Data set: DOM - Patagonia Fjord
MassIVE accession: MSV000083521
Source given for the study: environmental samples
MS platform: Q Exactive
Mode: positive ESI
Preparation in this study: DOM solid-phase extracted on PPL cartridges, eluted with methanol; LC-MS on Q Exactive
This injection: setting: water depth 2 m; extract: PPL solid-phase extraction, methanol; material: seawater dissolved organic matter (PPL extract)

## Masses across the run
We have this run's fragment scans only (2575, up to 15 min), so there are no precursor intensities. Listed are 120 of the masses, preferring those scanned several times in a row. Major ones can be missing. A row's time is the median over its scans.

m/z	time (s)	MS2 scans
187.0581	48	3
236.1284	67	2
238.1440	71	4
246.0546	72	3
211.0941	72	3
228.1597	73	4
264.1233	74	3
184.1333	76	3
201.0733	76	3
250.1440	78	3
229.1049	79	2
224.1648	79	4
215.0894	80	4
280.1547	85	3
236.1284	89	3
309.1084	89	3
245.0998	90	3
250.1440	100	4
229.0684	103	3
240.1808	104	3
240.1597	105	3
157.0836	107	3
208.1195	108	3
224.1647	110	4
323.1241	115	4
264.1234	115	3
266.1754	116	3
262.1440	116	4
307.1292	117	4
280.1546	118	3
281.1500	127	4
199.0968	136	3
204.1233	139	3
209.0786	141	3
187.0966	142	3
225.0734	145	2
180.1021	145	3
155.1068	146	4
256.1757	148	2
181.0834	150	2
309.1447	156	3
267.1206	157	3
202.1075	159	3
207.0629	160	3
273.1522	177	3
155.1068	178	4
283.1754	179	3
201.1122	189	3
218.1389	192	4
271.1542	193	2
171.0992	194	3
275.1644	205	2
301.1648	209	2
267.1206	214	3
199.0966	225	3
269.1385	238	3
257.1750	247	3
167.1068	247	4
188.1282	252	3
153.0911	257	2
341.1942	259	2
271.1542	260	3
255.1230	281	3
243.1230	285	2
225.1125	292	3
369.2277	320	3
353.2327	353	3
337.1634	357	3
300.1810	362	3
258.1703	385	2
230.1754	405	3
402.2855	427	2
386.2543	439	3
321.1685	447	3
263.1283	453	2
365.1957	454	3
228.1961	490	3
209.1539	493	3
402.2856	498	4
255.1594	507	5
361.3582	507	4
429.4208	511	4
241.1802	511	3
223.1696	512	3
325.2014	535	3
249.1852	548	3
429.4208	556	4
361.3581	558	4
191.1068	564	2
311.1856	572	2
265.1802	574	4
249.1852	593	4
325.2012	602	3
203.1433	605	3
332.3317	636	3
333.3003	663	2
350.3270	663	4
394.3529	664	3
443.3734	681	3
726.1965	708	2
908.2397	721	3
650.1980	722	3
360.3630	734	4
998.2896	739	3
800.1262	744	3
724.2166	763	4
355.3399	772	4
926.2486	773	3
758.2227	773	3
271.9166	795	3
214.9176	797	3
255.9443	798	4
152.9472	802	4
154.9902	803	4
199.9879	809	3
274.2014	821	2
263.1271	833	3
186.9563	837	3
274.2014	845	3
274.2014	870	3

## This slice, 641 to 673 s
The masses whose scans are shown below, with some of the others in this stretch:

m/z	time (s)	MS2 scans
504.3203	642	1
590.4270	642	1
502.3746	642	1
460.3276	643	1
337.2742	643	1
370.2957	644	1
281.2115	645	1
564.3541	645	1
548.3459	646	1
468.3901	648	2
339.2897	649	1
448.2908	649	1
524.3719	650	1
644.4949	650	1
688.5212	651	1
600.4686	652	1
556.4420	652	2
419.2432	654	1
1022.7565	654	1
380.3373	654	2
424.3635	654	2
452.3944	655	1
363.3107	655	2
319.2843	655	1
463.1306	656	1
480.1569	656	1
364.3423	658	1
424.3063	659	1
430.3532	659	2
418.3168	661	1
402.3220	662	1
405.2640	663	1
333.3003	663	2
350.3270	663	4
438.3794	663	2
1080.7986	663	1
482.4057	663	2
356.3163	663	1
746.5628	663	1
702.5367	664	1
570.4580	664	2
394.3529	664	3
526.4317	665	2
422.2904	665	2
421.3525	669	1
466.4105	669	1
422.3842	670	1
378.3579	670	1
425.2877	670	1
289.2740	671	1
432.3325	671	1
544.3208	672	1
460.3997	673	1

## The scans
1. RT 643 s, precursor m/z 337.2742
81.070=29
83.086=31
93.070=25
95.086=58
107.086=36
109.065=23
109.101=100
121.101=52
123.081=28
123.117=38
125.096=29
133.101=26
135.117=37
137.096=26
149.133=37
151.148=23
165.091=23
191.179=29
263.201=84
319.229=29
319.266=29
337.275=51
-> C21H37O3+; most likely C21H36O3 as [M+H]+. No structure assigned. (p = 0.91).
Peak assignments:
  m/z 337.275 C21H37O3+ (precursor)
  m/z 263.201 C17H27O2+ loss of C4H10O
  m/z 191.179 C14H23+
  m/z 165.091 C10H13O2+
  m/z 151.148 C11H19+
  m/z 149.133 C11H17+
  m/z 137.096 C9H13O+
  m/z 135.117 C10H15+
  m/z 125.096 C8H13O+
  m/z 123.117 C9H15+
  m/z 109.101 C8H13+
  m/z 109.065 C7H9O+
  m/z 107.086 C8H11+
  m/z 95.086 C7H11+
  m/z 93.070 C7H9+
  m/z 83.086 C6H11+
  m/z 81.070 C6H9+

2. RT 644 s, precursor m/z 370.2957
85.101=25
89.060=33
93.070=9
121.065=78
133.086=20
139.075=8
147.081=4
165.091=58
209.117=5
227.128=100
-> C21H40NO4+; most likely C21H36O4 as [M+NH4]+. No structure assigned. (p = 0.99). Likely class: Phenol ethers.
Possible structures for C21H36O4 [M+NH4]+ (probability):
  29% CCCCCCC(C)(C)c1ccc(OCCOCCOCCO)cc1
  71% none of these
Peak assignments:
  m/z 227.128 C12H19O4+
  m/z 165.091 C10H13O2+
  m/z 147.081 C10H11O+
  m/z 139.075 C8H11O2+
  m/z 121.065 C8H9O+
  m/z 93.070 C7H9+
  m/z 85.101 C6H13+

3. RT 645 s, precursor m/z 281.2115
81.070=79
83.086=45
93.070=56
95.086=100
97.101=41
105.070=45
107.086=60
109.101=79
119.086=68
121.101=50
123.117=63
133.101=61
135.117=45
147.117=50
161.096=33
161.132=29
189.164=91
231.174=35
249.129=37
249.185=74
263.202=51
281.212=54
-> Composition C17H29O3+; not identified further. (p = 0.99).
Peak assignments:
  m/z 281.212 C17H29O3+ (precursor)
  m/z 249.185 C16H25O2+ loss of CH4O
  m/z 231.174 C16H23O+
  m/z 189.164 C14H21+ loss of C3H8O3
  m/z 161.132 C12H17+
  m/z 147.117 C11H15+
  m/z 135.117 C10H15+
  m/z 123.117 C9H15+
  m/z 119.086 C9H11+
  m/z 109.101 C8H13+
  m/z 107.086 C8H11+
  m/z 105.070 C8H9+
  m/z 97.101 C7H13+
  m/z 95.086 C7H11+
  m/z 93.070 C7H9+
  m/z 83.086 C6H11+
  m/z 81.070 C6H9+

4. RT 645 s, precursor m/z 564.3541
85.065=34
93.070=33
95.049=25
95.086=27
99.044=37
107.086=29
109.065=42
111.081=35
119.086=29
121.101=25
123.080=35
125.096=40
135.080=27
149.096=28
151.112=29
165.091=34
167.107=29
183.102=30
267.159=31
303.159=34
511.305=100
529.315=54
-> C31H50NO8+; most likely C31H46O8 as [M+NH4]+. No structure assigned. (p = 0.99).
Peak assignments:
  m/z 529.315 C31H45O7+ loss of H2O + NH3
  m/z 511.305 C31H43O6+ loss of 2 H2O + NH3
  m/z 303.159 C18H23O4+
  m/z 267.159 C15H23O4+
  m/z 183.102 C10H15O3+
  m/z 167.107 C10H15O2+
  m/z 165.091 C10H13O2+
  m/z 151.112 C10H15O+
  m/z 125.096 C8H13O+
  m/z 119.086 C9H11+
  m/z 111.081 C7H11O+
  m/z 109.065 C7H9O+
  m/z 107.086 C8H11+
  m/z 99.044 C5H7O2+
  m/z 95.086 C7H11+
  m/z 95.049 C6H7O+
  m/z 93.070 C7H9+
  m/z 85.065 C5H9O+

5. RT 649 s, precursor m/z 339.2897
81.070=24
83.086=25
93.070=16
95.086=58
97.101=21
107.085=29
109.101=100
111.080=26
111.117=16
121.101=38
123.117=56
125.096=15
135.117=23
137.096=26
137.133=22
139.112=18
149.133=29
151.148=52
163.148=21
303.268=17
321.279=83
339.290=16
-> Level 3: related to FA 18:2, with +C3H6O (+58.0419 Da). 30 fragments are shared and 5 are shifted. Likely C21H38O3, observed as [M+H]+. The scaffold is a hypothesis.
Peak assignments:
  m/z 339.290 C21H39O3+ (precursor)
  m/z 321.279 C21H37O2+ loss of H2O
  m/z 303.268 C21H35O+ loss of 2 H2O
  m/z 163.148 C12H19+
  m/z 151.148 C11H19+
  m/z 149.133 C11H17+
  m/z 139.112 C9H15O+
  m/z 137.133 C10H17+
  m/z 137.096 C9H13O+
  m/z 135.117 C10H15+
  m/z 125.096 C8H13O+
  m/z 123.117 C9H15+
  m/z 111.117 C8H15+
  m/z 111.080 C7H11O+
  m/z 109.101 C8H13+
  m/z 107.085 C8H11+
  m/z 97.101 C7H13+
  m/z 95.086 C7H11+
  m/z 93.070 C7H9+
  m/z 83.086 C6H11+
  m/z 81.070 C6H9+

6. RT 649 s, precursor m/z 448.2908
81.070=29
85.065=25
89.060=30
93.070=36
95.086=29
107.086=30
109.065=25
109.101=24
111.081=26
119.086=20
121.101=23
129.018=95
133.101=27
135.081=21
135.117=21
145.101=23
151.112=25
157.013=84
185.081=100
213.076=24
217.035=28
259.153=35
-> Ion formula probably C22H42NO8+. (p = 0.58).
Peak assignments:
  m/z 259.153 C13H23O5+
  m/z 217.035 C8H9O7+
  m/z 213.076 C10H13O5+
  m/z 185.081 C9H13O4+
  m/z 157.013 C6H5O5+
  m/z 151.112 C10H15O+
  m/z 145.101 C11H13+
  m/z 135.117 C10H15+
  m/z 129.018 C5H5O4+
  m/z 119.086 C9H11+
  m/z 111.081 C7H11O+
  m/z 109.101 C8H13+
  m/z 109.065 C7H9O+
  m/z 107.086 C8H11+
  m/z 95.086 C7H11+
  m/z 93.070 C7H9+
  m/z 89.060 C4H9O2+
  m/z 85.065 C5H9O+
  m/z 81.070 C6H9+

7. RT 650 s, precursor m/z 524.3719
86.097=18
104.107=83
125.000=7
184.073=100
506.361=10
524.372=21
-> Lipid: LPC 18:0 (C26H54NO7P, [M+H]+). The spectrum gives chain length, not branching or attachment site.
Peak assignments:
  m/z 524.372 C26H55NO7P+ (precursor)
  m/z 506.361 C26H53NO6P+ loss of H2O
  m/z 184.073 C5H15NO4P+
  m/z 125.000 C2H6O4P+
  m/z 104.107 C5H14NO+
  m/z 86.097 C5H12N+

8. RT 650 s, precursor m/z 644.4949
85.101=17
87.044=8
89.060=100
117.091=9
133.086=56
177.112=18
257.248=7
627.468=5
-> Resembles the [M+NH4]+ spectrum of Polidocanol (CCCCCCCCCCCCOCCOCCOCCOCCOCCOCCOCCOCCOCCO, m/z 600.4681); the precursor differs by +C2H4O. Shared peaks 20, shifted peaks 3. That gives C32H66O11 ([M+NH4]+). The scaffold is a hypothesis.
Peak assignments:
  m/z 627.468 C32H67O11+ loss of NH3
  m/z 257.248 C16H33O2+
  m/z 177.112 C8H17O4+
  m/z 117.091 C6H13O2+
  m/z 89.060 C4H9O2+
  m/z 87.044 C4H7O2+
  m/z 85.101 C6H13+

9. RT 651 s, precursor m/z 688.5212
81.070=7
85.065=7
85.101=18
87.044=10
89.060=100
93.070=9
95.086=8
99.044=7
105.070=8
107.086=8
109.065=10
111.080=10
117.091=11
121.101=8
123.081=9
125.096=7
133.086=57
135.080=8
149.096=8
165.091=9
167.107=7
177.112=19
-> C34H74NO12+; most likely C34H70O12 as [M+NH4]+. No structure assigned. (p = 0.92).
Possible structures for C34H70O12 [M+NH4]+ (probability):
  50% CCCCCCCCCCCCOCCOCCOCCOCCOCCOCCOCCOCCOCCOCCOCCO
  50% none of these
Peak assignments:
  m/z 177.112 C8H17O4+
  m/z 167.107 C10H15O2+
  m/z 165.091 C10H13O2+
  m/z 125.096 C8H13O+
  m/z 117.091 C6H13O2+
  m/z 111.080 C7H11O+
  m/z 109.065 C7H9O+
  m/z 107.086 C8H11+
  m/z 105.070 C8H9+
  m/z 99.044 C5H7O2+
  m/z 95.086 C7H11+
  m/z 93.070 C7H9+
  m/z 89.060 C4H9O2+
  m/z 87.044 C4H7O2+
  m/z 85.101 C6H13+
  m/z 85.065 C5H9O+
  m/z 81.070 C6H9+

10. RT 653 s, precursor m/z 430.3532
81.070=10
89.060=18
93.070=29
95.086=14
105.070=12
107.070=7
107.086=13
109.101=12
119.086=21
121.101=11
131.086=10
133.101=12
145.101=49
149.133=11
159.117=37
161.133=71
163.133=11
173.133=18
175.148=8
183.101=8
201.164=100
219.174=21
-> Ion C24H48NO5+; neutral C24H44O5, RDBE 3; structure open.
Peak assignments:
  m/z 219.174 C15H23O+
  m/z 201.164 C15H21+
  m/z 183.101 C10H15O3+
  m/z 175.148 C13H19+
  m/z 173.133 C13H17+
  m/z 163.133 C8H19O3+
  m/z 161.133 C12H17+
  m/z 159.117 C12H15+
  m/z 149.133 C11H17+
  m/z 145.101 C11H13+
  m/z 131.086 C10H11+
  m/z 119.086 C9H11+
  m/z 109.101 C8H13+
  m/z 107.086 C8H11+
  m/z 107.070 C4H11O3+
  m/z 105.070 C8H9+
  m/z 95.086 C7H11+
  m/z 93.070 C7H9+
  m/z 81.070 C6H9+

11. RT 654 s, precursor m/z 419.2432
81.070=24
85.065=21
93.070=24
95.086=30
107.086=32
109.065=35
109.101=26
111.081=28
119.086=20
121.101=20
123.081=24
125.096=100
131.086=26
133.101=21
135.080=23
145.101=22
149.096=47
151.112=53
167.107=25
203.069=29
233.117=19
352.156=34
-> Composition C24H35O6+; not identified further. A better scan would help confirm this. (p = 0.92).
Peak assignments:
  m/z 233.117 C14H17O3+
  m/z 203.069 C12H11O3+
  m/z 167.107 C10H15O2+
  m/z 151.112 C10H15O+
  m/z 145.101 C11H13+
  m/z 131.086 C10H11+
  m/z 125.096 C8H13O+
  m/z 119.086 C9H11+
  m/z 111.081 C7H11O+
  m/z 109.101 C8H13+
  m/z 109.065 C7H9O+
  m/z 107.086 C8H11+
  m/z 95.086 C7H11+
  m/z 93.070 C7H9+
  m/z 85.065 C5H9O+
  m/z 81.070 C6H9+

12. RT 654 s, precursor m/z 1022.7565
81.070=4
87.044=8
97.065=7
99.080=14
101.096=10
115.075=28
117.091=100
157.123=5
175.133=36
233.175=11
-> Tentatively CC(O)COC(C)COC(C)COC(C)COC(C)COC(C)COC(C)COC(C)COC(C)COC(C)COC(C)COC(C)COC(C)COC(C)COC(C)COC(C)COC(C)CO (C51H104O18, [M+NH4]+). (p = 0.60).
Possible structures for C51H104O18 [M+NH4]+ (probability):
  60% CC(O)COC(C)COC(C)COC(C)COC(C)COC(C)COC(C)COC(C)COC(C)COC(C)COC(C)COC(C)COC(C)COC(C)COC(C)COC(C)COC(C)CO
  40% none of these
Peak assignments:
  m/z 233.175 C12H25O4+
  m/z 175.133 C9H19O3+
  m/z 157.123 C9H17O2+
  m/z 117.091 C6H13O2+
  m/z 115.075 C6H11O2+
  m/z 101.096 C6H13O+
  m/z 99.080 C6H11O+
  m/z 97.065 C6H9O+
  m/z 87.044 C4H7O2+
  m/z 81.070 C6H9+

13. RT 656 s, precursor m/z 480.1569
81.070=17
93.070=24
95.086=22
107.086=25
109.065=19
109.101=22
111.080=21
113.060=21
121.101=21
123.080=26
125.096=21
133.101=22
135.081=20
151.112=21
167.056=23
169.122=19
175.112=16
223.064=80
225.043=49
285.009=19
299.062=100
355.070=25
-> Likely siloxane background ion. (p = 0.95)

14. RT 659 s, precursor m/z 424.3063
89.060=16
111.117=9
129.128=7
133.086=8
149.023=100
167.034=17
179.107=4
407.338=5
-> C24H42NO5+; most likely C24H38O5 as [M+NH4]+. No structure assigned. (p = 0.96).
Peak assignments:
  m/z 179.107 C11H15O2+
  m/z 167.034 C8H7O4+
  m/z 149.023 C8H5O3+
  m/z 129.128 C8H17O+
  m/z 111.117 C8H15+

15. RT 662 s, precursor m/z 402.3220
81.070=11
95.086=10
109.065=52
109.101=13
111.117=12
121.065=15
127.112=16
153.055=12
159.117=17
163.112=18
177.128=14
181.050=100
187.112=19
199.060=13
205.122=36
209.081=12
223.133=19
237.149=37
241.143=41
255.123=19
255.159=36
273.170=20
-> Ion formula probably C22H44NO5+.

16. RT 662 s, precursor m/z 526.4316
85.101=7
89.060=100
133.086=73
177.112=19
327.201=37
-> C27H60NO8+; most likely C27H56O8 as [M+NH4]+. No structure assigned. (p = 0.99). Likely class: Organooxygen compounds.
Possible structures for C27H56O8 [M+NH4]+ (probability):
  19% CCCCCCCCCCCCCOCCOCCOCCOCCOCCOCCOCCO
  10% CCCCCCCCCCCC(C)OCCOCCOCCOCCOCCOCCOCCO (in silico)
  71% none of these
Peak assignments:
  m/z 327.201 C14H31O8+
  m/z 85.101 C6H13+

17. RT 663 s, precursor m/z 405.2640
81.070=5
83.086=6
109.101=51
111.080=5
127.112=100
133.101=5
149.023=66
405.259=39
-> Composition C24H37O5+; not identified further. (p = 1.00).
Peak assignments:
  m/z 405.259 C24H37O5+ (precursor)
  m/z 149.023 C8H5O3+
  m/z 127.112 C8H15O+
  m/z 111.080 C7H11O+
  m/z 109.101 C8H13+
  m/z 83.086 C6H11+
  m/z 81.070 C6H9+

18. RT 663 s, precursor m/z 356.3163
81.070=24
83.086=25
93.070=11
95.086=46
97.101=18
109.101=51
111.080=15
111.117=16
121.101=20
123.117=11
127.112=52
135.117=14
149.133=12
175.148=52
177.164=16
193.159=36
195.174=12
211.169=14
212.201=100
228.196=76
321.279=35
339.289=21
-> Composition C21H42NO3+; not identified further. (p = 0.94).
Peak assignments:
  m/z 339.289 C21H39O3+ loss of NH3
  m/z 321.279 C21H37O2+ loss of H2O + NH3
  m/z 228.196 C13H26NO2+
  m/z 212.201 C13H26NO+
  m/z 211.169 C13H23O2+
  m/z 195.174 C13H23O+
  m/z 193.159 C13H21O+
  m/z 177.164 C13H21+
  m/z 175.148 C13H19+
  m/z 149.133 C11H17+
  m/z 135.117 C10H15+
  m/z 127.112 C8H15O+
  m/z 123.117 C9H15+
  m/z 111.117 C8H15+
  m/z 111.080 C7H11O+
  m/z 109.101 C8H13+
  m/z 97.101 C7H13+
  m/z 95.086 C7H11+
  m/z 93.070 C7H9+
  m/z 83.086 C6H11+
  m/z 81.070 C6H9+

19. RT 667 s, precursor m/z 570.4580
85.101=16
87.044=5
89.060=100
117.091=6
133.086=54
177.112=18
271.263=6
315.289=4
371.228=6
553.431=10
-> Level 3: related to the [M+NH4]+ ion of Polidocanol, CCCCCCCCCCCCOCCOCCOCCOCCOCCOCCOCCOCCOCCO, with -CH2O (-30.0106 Da). 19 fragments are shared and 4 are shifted. That gives C29H60O9 ([M+NH4]+). The scaffold is a hypothesis.
Peak assignments:
  m/z 553.431 C29H61O9+ loss of NH3
  m/z 371.228 C16H35O9+
  m/z 271.263 C17H35O2+
  m/z 177.112 C8H17O4+
  m/z 117.091 C6H13O2+
  m/z 89.060 C4H9O2+
  m/z 87.044 C4H7O2+
  m/z 85.101 C6H13+

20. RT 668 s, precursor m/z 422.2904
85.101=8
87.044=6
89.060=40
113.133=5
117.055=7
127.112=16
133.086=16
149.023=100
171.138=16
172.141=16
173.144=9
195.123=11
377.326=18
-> Composition C24H40NO5+; not identified further. (p = 0.95).
Peak assignments:
  m/z 195.123 C8H19O5+
  m/z 171.138 C10H19O2+
  m/z 149.023 C8H5O3+
  m/z 127.112 C8H15O+
  m/z 117.055 C5H9O3+
  m/z 113.133 C8H17+
  m/z 87.044 C4H7O2+
  m/z 85.101 C6H13+

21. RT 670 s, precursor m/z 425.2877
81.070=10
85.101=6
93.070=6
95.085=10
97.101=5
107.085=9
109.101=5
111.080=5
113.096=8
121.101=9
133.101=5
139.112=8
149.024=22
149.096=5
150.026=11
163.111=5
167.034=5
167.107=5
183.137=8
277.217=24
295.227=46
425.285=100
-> Fragments with one fitting formula: 167.107 C10H15O2+, 163.111 C11H15O+, 139.112 C9H15O+, 113.096 C7H13O+, 109.101 C8H13+, 107.085 C8H11+, 97.101 C7H13+, 95.085 C7H11+, 93.070 C7H9+, 85.101 C6H13+, 81.070 C6H9+. Formula: undetermined. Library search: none.

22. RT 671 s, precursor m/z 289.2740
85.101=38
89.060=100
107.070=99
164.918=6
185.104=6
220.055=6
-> C17H37O3+; most likely C17H36O3 as [M+H]+. No structure assigned. (p = 0.97).
Possible structures for C17H36O3 [M+H]+ (probability):
  39% 2-(2-tridecoxyethoxy)ethanol, CCCCCCCCCCCCCOCCOCCO
  4% 2-[2-(11-methyldodecoxy)ethoxy]ethanol, CC(C)CCCCCCCCCCOCCOCCO
  57% none of these
Peak assignments:
  m/z 107.070 C4H11O3+
  m/z 85.101 C6H13+

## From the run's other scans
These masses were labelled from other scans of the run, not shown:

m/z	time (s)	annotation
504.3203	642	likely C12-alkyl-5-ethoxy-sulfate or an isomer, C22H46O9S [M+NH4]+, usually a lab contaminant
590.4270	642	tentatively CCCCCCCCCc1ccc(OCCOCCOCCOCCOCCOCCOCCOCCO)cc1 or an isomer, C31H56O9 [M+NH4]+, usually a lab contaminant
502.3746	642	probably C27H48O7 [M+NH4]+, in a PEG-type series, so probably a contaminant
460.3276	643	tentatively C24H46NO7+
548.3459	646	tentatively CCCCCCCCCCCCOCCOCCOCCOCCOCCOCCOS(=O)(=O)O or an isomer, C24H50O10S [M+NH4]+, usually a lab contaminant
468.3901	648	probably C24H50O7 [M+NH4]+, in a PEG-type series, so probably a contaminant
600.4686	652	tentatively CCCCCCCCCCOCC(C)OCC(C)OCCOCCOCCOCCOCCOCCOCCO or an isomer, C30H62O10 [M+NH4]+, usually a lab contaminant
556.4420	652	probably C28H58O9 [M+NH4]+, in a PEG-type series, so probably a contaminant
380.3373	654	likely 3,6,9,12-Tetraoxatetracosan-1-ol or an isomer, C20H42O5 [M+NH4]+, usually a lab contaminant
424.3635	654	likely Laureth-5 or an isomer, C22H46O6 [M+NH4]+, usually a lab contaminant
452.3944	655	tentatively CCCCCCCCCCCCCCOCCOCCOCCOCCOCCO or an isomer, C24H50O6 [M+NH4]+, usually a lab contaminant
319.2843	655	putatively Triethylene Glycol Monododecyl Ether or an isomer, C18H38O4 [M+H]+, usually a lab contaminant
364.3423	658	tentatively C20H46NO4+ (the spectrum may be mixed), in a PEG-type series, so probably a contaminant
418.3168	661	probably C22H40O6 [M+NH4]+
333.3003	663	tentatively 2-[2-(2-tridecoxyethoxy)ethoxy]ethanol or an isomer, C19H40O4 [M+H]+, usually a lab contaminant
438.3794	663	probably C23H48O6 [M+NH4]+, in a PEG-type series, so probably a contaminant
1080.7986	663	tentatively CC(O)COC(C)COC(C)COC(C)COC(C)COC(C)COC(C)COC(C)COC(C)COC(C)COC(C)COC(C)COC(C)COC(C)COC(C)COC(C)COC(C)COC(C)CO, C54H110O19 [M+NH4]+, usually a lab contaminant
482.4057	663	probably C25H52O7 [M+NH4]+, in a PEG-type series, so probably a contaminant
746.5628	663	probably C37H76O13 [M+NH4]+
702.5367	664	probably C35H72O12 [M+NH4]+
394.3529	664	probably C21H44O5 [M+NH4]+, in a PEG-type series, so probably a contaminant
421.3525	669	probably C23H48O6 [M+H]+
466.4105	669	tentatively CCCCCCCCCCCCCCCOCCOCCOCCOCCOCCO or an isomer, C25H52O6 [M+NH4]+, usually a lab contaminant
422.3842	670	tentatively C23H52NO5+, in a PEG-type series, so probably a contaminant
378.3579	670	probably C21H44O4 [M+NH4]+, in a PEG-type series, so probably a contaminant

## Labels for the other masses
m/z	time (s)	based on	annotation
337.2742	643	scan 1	probably C21H36O3 [M+H]+
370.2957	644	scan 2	probably C21H36O4 [M+NH4]+
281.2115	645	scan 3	C17H29O3+
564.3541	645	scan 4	probably C31H46O8 [M+NH4]+
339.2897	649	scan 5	probably C21H38O3 [M+H]+
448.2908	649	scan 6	tentatively C22H42NO8+
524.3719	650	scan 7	LPC 18:0, C26H54NO7P [M+H]+
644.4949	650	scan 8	probably C32H66O11 [M+NH4]+, in a PEG-type series, so probably a contaminant
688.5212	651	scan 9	probably C34H70O12 [M+NH4]+, in a PEG-type series, so probably a contaminant
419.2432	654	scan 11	probably C24H35O6+
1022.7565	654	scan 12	tentatively CC(O)COC(C)COC(C)COC(C)COC(C)COC(C)COC(C)COC(C)COC(C)COC(C)COC(C)COC(C)COC(C)COC(C)COC(C)COC(C)COC(C)CO, C51H104O18 [M+NH4]+, usually a lab contaminant
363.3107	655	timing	probably [M+H]+ of the molecule that gives 380.3373 (likely 3,6,9,12-Tetraoxatetracosan-1-ol or an isomer), usually a lab contaminant
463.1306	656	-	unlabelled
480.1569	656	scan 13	probably a siloxane background ion
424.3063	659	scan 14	probably C24H38O5 [M+NH4]+
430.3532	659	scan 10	C24H48NO5+
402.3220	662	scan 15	tentatively C22H44NO5+
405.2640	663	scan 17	C24H37O5+
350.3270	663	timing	probably [M+NH4]+ of the molecule that gives 333.3003 (tentatively 2-[2-(2-tridecoxyethoxy)ethoxy]ethanol or an isomer), usually a lab contaminant
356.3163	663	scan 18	C21H42NO3+
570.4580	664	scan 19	probably C29H60O9 [M+NH4]+, in a PEG-type series, so probably a contaminant
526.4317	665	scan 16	probably C27H56O8 [M+NH4]+, in a PEG-type series, so probably a contaminant
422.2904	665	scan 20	C24H40NO5+
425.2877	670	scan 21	unlabelled
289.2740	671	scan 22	probably C17H36O3 [M+H]+
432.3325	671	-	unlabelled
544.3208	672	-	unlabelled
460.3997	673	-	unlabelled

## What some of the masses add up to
- At 654 s, 2 masses probably come from one molecule, likely 3,6,9,12-Tetraoxatetracosan-1-ol or an isomer (C20H42O5), usually a lab contaminant: 380.3373 [M+NH4]+ and 363.3107 [M+H]+.
- At 663 s, 2 masses probably come from one molecule, tentatively 2-[2-(2-tridecoxyethoxy)ethoxy]ethanol or an isomer (C19H40O4), usually a lab contaminant: 333.3003 [M+H]+ and 350.3270 [M+NH4]+.